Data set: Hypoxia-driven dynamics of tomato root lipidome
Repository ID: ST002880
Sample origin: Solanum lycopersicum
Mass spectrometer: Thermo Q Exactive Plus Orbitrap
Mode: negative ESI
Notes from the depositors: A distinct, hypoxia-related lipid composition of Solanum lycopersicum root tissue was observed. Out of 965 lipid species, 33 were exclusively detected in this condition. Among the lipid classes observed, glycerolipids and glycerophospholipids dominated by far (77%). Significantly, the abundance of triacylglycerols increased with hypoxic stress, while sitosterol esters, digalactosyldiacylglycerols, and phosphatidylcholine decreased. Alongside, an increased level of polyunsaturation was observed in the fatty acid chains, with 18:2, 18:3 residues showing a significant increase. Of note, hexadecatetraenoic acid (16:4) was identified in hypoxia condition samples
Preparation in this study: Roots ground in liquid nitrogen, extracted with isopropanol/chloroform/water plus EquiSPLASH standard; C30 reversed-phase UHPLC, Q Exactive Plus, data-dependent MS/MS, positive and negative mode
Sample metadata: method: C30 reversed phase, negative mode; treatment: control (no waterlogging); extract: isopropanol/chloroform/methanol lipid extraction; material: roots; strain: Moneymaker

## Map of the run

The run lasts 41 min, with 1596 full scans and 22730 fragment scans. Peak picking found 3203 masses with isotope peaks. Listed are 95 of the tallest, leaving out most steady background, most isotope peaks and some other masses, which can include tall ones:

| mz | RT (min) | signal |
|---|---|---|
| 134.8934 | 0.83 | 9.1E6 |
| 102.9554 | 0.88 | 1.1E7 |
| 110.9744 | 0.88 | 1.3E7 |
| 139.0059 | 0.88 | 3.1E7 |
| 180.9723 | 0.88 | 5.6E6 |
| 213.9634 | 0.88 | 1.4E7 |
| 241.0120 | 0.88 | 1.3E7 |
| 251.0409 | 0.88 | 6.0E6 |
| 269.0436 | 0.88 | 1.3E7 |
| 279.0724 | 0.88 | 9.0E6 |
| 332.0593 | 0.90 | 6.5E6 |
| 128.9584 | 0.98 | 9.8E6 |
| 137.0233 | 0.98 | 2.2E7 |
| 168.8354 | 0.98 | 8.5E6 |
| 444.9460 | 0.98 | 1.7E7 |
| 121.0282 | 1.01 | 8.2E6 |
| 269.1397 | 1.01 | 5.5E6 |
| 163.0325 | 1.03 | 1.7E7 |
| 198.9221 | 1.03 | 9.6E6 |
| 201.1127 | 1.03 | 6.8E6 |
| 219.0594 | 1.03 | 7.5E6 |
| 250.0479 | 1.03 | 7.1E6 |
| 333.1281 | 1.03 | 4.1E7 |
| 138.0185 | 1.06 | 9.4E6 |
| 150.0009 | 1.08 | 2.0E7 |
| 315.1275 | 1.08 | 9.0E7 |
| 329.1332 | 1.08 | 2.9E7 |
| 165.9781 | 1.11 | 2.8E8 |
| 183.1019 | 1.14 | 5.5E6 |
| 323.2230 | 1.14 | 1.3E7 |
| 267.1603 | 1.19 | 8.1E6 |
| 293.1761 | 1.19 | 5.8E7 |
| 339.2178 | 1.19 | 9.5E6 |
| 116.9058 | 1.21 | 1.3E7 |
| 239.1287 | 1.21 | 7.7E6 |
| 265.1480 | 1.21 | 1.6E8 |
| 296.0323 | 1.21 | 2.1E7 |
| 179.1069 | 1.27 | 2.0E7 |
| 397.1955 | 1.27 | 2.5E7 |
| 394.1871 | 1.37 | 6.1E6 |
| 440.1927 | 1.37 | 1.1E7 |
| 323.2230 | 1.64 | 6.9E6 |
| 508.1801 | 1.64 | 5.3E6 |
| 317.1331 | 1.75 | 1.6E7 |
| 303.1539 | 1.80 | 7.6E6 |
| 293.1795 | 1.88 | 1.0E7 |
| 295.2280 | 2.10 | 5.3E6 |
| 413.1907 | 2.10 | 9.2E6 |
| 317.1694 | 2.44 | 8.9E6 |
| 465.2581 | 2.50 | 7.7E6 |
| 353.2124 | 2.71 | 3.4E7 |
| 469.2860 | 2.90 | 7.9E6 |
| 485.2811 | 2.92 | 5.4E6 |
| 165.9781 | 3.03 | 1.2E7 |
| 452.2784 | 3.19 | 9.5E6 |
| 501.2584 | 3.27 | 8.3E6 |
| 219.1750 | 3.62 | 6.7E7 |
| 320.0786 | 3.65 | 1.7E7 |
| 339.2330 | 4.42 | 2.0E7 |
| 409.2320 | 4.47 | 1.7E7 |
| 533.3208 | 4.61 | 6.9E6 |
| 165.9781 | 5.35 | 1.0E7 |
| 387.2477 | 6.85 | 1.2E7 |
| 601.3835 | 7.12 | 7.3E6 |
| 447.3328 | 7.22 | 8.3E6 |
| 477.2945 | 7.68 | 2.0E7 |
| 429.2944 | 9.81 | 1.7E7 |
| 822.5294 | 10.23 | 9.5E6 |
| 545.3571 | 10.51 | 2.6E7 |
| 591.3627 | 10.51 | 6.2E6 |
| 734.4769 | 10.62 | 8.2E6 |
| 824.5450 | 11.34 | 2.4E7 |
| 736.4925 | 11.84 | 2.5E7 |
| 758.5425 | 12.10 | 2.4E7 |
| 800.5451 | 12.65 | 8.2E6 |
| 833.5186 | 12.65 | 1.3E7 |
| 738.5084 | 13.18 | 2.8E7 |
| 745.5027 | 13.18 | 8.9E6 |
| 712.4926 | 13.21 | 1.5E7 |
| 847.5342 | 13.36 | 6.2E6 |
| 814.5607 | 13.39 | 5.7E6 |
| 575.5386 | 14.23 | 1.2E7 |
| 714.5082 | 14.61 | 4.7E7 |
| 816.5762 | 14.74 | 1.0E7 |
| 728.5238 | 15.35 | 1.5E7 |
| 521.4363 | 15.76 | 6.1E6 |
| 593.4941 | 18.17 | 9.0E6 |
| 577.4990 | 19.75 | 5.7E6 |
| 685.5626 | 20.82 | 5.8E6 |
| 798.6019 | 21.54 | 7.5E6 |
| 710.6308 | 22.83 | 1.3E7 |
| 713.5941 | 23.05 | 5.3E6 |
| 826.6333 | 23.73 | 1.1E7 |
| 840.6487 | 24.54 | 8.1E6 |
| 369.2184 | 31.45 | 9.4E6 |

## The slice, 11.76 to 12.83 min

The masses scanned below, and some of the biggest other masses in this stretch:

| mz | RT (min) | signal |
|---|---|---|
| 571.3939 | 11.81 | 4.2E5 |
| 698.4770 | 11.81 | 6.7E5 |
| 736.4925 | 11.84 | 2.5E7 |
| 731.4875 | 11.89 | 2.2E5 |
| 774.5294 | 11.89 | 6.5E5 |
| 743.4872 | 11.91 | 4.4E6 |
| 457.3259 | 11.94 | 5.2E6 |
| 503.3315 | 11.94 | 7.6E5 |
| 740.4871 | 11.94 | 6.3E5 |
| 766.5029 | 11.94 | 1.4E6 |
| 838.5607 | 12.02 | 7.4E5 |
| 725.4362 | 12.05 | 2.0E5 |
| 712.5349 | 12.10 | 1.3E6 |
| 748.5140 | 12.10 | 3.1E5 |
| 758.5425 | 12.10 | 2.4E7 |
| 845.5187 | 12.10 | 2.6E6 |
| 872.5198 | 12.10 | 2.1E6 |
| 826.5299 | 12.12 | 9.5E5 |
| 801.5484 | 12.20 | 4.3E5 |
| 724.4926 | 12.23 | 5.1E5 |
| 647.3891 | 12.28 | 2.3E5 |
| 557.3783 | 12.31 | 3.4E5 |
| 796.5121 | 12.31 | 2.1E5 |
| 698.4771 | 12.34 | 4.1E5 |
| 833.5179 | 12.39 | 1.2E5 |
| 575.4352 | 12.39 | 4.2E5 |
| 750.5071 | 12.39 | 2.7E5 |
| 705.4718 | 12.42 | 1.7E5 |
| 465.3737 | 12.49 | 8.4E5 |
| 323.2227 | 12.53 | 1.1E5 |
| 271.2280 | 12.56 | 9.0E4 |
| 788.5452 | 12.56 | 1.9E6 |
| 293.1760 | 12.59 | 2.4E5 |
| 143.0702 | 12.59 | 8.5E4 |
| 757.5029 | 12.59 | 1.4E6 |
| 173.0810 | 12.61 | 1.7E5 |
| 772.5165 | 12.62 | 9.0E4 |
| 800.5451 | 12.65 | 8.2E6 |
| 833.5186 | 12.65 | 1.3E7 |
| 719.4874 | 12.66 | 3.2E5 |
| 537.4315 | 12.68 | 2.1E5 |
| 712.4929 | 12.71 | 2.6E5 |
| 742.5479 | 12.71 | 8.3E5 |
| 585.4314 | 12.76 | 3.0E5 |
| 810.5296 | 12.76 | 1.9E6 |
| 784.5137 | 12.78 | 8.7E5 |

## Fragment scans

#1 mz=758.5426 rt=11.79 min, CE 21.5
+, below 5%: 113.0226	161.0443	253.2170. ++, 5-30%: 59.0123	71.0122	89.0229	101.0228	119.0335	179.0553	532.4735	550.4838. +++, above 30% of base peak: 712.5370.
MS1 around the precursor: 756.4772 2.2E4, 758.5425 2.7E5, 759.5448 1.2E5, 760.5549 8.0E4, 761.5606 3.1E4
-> The ion is C41H76NO11-. Confidence 1.00. Class: Sphingolipids.
Peak formulas, by exact mass:
  712.5370: C40H74NO9- (loss of CH2O2)
  550.4838: C34H64NO4-
  532.4735: C34H62NO3-
  253.2170: C16H29O2-
  179.0553: C6H11O6-

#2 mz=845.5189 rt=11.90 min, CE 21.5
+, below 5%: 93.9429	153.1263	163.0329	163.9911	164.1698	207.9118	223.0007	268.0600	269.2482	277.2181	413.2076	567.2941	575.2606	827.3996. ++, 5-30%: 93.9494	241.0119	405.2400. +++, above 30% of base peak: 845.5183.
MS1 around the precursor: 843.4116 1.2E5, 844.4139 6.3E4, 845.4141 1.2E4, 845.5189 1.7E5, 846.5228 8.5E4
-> Level 3: PI 17:0_18:3 | C44H79O13P | [M-H]-.
Peak formulas, by exact mass:
  845.5183: precursor
  567.2941: C26H48O11P-
  405.2400: C20H38O6P-
  277.2181: C18H29O2-
  269.2482: C17H33O2-
  241.0119: C6H10O8P-
  223.0007: C6H8O7P-

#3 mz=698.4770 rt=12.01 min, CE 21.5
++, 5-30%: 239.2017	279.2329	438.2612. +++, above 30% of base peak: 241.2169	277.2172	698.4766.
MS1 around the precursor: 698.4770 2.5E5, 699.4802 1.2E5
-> Level 3: PE 15:0_18:3 | C38H70NO8P | [M-H]-.
Peak formulas, by exact mass:
  698.4766: precursor
  438.2612: C20H41NO7P-
  279.2329: C18H31O2-
  277.2172: C18H29O2-
  241.2169: C15H29O2-
  239.2017: C15H27O2-

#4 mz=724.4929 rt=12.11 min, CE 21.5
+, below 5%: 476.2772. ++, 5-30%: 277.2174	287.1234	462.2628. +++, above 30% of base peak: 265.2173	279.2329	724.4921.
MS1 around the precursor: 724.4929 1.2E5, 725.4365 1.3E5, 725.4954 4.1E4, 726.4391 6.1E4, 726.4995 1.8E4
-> Level 3: PE 17:2_18:2 | C40H72NO8P | [M-H]-.
Peak formulas, by exact mass:
  724.4921: precursor
  476.2772: C23H43NO7P-
  462.2628: C22H41NO7P-
  279.2329: C18H31O2-
  277.2174: C18H29O2-
  265.2173: C17H29O2-

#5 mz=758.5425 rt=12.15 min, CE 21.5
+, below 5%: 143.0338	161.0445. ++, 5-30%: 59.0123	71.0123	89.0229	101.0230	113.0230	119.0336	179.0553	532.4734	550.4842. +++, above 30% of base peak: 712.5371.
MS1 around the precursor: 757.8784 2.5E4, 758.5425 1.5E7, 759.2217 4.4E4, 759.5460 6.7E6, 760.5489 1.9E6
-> The ion is C41H76NO11-. Confidence 1.00. Class: Sphingolipids.
Peak formulas, by exact mass:
  712.5371: C40H74NO9- (loss of CH2O2)
  550.4842: C34H64NO4-
  532.4734: C34H62NO3-
  179.0553: C6H11O6-

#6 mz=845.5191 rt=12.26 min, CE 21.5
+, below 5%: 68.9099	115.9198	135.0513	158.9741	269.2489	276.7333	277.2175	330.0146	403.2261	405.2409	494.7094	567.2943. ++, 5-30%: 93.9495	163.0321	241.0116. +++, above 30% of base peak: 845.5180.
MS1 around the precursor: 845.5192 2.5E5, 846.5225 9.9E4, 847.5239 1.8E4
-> [M-H]- of PI 17:0_18:3, C44H79O13P (rule-based lipid annotation). Chain lengths come from the fragments; sn-positions and double-bond positions are open.
Peak formulas, by exact mass:
  845.5180: precursor
  567.2943: C26H48O11P-
  405.2409: C20H38O6P-
  403.2261: C20H36O6P-
  330.0146: C12H11O9P-•
  277.2175: C18H29O2-
  269.2489: C17H33O2-
  241.0116: C6H10O8P-

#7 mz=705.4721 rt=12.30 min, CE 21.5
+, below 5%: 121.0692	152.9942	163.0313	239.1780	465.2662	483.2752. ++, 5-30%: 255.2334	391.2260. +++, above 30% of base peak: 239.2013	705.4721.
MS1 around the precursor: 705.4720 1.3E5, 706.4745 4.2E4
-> Ion C37H70O10P-, likely [M-H]- of C37H71O10P; structure open. Confidence 0.99. Class: Glycerophospholipids.
Peak formulas, by exact mass:
  705.4721: precursor
  391.2260: C19H36O6P-
  255.2334: C16H31O2-
  239.2013: C15H27O2-
  239.1780: C11H28O3P-

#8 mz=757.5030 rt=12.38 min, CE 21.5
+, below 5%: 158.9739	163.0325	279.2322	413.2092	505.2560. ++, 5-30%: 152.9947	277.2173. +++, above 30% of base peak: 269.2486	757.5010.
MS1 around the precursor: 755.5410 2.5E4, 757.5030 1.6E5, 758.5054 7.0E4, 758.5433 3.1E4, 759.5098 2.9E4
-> phosphatidylglycerol (or its isomer BMP); PG 17:0_18:3; C41H75O10P; [M-H]-.
Peak formulas, by exact mass:
  757.5010: precursor
  505.2560: C24H42O9P-
  413.2092: C21H34O6P-
  279.2322: C18H31O2-
  277.2173: C18H29O2-
  269.2486: C17H33O2-

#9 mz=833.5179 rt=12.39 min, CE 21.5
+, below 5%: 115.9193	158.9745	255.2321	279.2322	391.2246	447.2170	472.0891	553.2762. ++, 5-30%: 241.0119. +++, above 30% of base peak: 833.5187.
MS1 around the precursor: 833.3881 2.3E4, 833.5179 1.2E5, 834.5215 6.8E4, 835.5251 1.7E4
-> Lipid: PI 16:0_18:2 (C43H79O13P, [M-H]-). Chain lengths come from the fragments; sn-positions and double-bond positions are open.
Peak formulas, by exact mass:
  833.5187: precursor
  447.2170: C28H31O5-
  391.2246: C19H36O6P-
  279.2322: C18H31O2-
  255.2321: C16H31O2-
  241.0119: C6H10O8P-

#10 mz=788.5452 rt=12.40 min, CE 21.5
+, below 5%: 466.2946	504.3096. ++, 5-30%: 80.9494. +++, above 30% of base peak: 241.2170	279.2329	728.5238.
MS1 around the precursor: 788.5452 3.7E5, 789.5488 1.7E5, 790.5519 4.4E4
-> [M+HCOO]- of PC 15:0_18:2, C41H78NO8P (rule-based lipid annotation).
Peak formulas, by exact mass:
  728.5238: C40H75NO8P- (loss of C2H4O2)
  279.2329: C18H31O2-
  241.2170: C15H29O2-

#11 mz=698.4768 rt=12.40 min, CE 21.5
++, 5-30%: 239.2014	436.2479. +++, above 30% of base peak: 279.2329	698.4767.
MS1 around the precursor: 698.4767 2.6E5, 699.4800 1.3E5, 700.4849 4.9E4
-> Level 3: PE 15:1_18:2 | C38H70NO8P | [M-H]-.
Peak formulas, by exact mass:
  698.4767: precursor
  436.2479: C20H39NO7P-
  279.2329: C18H31O2-
  239.2014: C15H27O2-

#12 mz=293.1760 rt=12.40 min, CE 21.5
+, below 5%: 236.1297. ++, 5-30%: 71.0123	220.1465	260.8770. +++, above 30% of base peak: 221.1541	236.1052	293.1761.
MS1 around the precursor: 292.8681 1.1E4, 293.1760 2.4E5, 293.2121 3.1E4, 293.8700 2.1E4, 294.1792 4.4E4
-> Ion C17H25O4-, likely [M-H]- of C17H26O4; structure open. Confidence 0.99.
Peak formulas, by exact mass:
  293.1761: precursor
  236.1052: C13H16O4-•
  221.1541: C14H21O2- (loss of C3H4O2)
Structure candidates for C17H26O4 [M-H]-, most likely first:
  CC(C)(C)C1=CC(O)(CCC(=O)O)C=C(C(C)(C)C)C1=O: 0.37
  CCOC(=O)C1=CC(O)(C(C)(C)C)C(=O)C(C(C)(C)C)=C1: 0.04
  (3,5-ditert-butyl-4-hydroxyphenyl) 3-hydroxypropanoate, CC(C)(C)c1cc(OC(=O)CCO)cc(C(C)(C)C)c1O: 0.04
  something else: 0.55

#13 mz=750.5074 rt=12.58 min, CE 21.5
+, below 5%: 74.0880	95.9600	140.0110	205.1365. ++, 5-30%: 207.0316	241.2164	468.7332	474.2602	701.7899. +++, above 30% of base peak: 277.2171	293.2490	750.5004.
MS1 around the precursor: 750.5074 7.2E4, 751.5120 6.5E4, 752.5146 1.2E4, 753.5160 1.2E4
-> The fragments point to phosphatidylethanolamine: PE 18:3_19:2, C42H74NO8P, [M-H]-. Chain lengths come from the fragments; sn-positions and double-bond positions are open.
Peak formulas, by exact mass:
  750.5004: precursor
  293.2490: C19H33O2-
  277.2171: C18H29O2-
  241.2164: C15H29O2-
  140.0110: C2H7NO4P-

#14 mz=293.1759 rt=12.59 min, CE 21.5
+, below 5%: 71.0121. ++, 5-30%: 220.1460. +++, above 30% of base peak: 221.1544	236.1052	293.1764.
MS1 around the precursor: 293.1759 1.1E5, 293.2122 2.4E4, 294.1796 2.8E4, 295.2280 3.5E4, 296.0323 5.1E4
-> Ion C17H25O4-, likely [M-H]- of C17H26O4; structure open. Confidence 0.99.
Peak formulas, by exact mass:
  293.1764: precursor
  236.1052: C13H16O4-•
  221.1544: C14H21O2- (loss of C3H4O2)
  220.1460: C14H20O2-•
Structure candidates for C17H26O4 [M-H]-, most likely first:
  CC(C)(C)C1=CC(O)(CCC(=O)O)C=C(C(C)(C)C)C1=O: 0.37
  CCOC(=O)C1=CC(O)(C(C)(C)C)C(=O)C(C(C)(C)C)=C1: 0.04
  (3,5-ditert-butyl-4-hydroxyphenyl) 3-hydroxypropanoate, CC(C)(C)c1cc(OC(=O)CCO)cc(C(C)(C)C)c1O: 0.04
  something else: 0.55

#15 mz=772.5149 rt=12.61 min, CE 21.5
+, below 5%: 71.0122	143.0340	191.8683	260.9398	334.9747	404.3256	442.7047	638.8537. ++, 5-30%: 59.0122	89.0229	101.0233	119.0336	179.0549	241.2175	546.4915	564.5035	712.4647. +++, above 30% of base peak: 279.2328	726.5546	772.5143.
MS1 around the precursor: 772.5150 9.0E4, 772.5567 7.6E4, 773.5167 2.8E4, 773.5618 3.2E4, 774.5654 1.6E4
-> The ion is C41H75NO10P-. This scan alone may not settle the call.

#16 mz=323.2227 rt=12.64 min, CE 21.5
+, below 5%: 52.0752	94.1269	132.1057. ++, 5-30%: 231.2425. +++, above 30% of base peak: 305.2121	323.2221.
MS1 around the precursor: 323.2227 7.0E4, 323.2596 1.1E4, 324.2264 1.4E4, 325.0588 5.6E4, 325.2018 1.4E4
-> The ion is C19H31O4-. Confidence 0.97.
Peak formulas, by exact mass:
  323.2221: precursor
  305.2121: C19H29O3- (loss of H2O)

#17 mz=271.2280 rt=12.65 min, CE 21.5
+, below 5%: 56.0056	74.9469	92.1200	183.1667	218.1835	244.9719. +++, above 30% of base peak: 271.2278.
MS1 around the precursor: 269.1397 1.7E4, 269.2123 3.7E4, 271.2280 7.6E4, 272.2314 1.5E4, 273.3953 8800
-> Ion formula probably C16H31O3-.

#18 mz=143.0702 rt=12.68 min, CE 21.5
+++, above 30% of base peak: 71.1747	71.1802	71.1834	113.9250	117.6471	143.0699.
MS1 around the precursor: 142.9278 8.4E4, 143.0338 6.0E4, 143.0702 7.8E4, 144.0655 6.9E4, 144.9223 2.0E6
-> Likely inorganic or metal-containing ion. This scan alone may not settle the call. Confidence 0.78. The spectrum may be mixed.

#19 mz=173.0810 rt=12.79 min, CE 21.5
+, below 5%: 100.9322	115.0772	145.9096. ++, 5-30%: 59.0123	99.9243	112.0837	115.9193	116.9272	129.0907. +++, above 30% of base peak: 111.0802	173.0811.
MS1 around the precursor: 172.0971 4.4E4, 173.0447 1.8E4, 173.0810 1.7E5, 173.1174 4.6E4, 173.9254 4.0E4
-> Likely inorganic or metal-containing ion. This scan alone may not settle the call. Confidence 0.78.

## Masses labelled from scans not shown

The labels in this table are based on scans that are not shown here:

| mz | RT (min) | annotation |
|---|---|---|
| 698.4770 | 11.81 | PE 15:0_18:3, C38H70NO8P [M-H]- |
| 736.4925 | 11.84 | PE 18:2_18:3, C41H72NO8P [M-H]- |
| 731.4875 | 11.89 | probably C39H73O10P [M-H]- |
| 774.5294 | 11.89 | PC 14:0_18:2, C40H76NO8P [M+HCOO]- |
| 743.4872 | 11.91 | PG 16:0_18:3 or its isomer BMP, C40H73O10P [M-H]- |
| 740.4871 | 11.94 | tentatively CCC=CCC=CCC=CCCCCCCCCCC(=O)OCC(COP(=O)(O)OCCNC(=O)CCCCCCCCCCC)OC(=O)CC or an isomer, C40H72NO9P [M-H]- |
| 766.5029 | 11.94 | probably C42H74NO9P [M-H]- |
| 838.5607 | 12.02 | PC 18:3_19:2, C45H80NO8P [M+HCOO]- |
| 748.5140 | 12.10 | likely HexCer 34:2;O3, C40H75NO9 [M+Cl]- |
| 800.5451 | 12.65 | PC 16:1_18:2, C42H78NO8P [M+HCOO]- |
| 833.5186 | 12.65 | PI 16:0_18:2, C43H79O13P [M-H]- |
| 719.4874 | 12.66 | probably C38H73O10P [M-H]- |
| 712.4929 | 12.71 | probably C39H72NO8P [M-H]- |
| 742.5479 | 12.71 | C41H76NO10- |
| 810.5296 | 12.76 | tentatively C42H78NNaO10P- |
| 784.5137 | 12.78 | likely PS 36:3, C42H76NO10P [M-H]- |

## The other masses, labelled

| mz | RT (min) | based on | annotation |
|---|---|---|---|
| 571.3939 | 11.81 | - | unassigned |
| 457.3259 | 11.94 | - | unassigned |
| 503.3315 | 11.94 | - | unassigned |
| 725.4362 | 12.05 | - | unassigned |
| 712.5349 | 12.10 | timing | probably [M-H]- of the molecule that gives 748.5140 (likely HexCer 34:2;O3) |
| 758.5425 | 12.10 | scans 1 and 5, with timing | probably [M+HCOO]- of the molecule that gives 748.5140 (likely HexCer 34:2;O3) |
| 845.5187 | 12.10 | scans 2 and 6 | PI 17:0_18:3, C44H79O13P [M-H]- |
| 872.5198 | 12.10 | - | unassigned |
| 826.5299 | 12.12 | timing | probably [M+CF3COO]- of the molecule that gives 748.5140 (likely HexCer 34:2;O3) |
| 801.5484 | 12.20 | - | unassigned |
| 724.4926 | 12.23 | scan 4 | PE 17:2_18:2, C40H72NO8P [M-H]- |
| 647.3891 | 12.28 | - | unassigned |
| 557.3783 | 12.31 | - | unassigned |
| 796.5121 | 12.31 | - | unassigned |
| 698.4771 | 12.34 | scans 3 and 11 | PE 15:0_18:3, C38H70NO8P [M-H]- |
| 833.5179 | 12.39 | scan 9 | PI 16:0_18:2, C43H79O13P [M-H]- |
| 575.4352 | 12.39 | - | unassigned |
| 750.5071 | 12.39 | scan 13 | PE 18:3_19:2, C42H74NO8P [M-H]- |
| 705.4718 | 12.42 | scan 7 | probably C37H71O10P [M-H]- |
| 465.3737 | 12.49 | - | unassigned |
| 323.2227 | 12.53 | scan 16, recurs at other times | C19H31O4- (perhaps background, or a peak's tail) |
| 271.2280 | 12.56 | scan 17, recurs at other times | tentatively C16H31O3- (perhaps background, or a peak's tail) |
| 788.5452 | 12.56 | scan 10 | PC 15:0_18:2, C41H78NO8P [M+HCOO]- |
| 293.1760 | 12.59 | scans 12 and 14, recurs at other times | probably C17H26O4 [M-H]- (perhaps background, or a peak's tail) |
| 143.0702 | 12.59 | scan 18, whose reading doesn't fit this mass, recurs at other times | unassigned (perhaps background, or a peak's tail) |
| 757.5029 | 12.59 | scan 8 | PG 17:0_18:3 or its isomer BMP, C41H75O10P [M-H]- |
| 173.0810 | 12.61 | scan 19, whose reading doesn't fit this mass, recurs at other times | unassigned (perhaps background, or a peak's tail) |
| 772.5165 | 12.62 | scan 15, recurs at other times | probably C41H75NO10P- (perhaps background, or a peak's tail) |
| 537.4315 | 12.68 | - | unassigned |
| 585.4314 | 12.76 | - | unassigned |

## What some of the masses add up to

- At 12.10 min, 4 masses probably come from one molecule, likely HexCer 34:2;O3 (C40H75NO9): 748.5140 [M+Cl]-, 712.5349 [M-H]-, 758.5425 [M+HCOO]- and 826.5299 [M+CF3COO]-.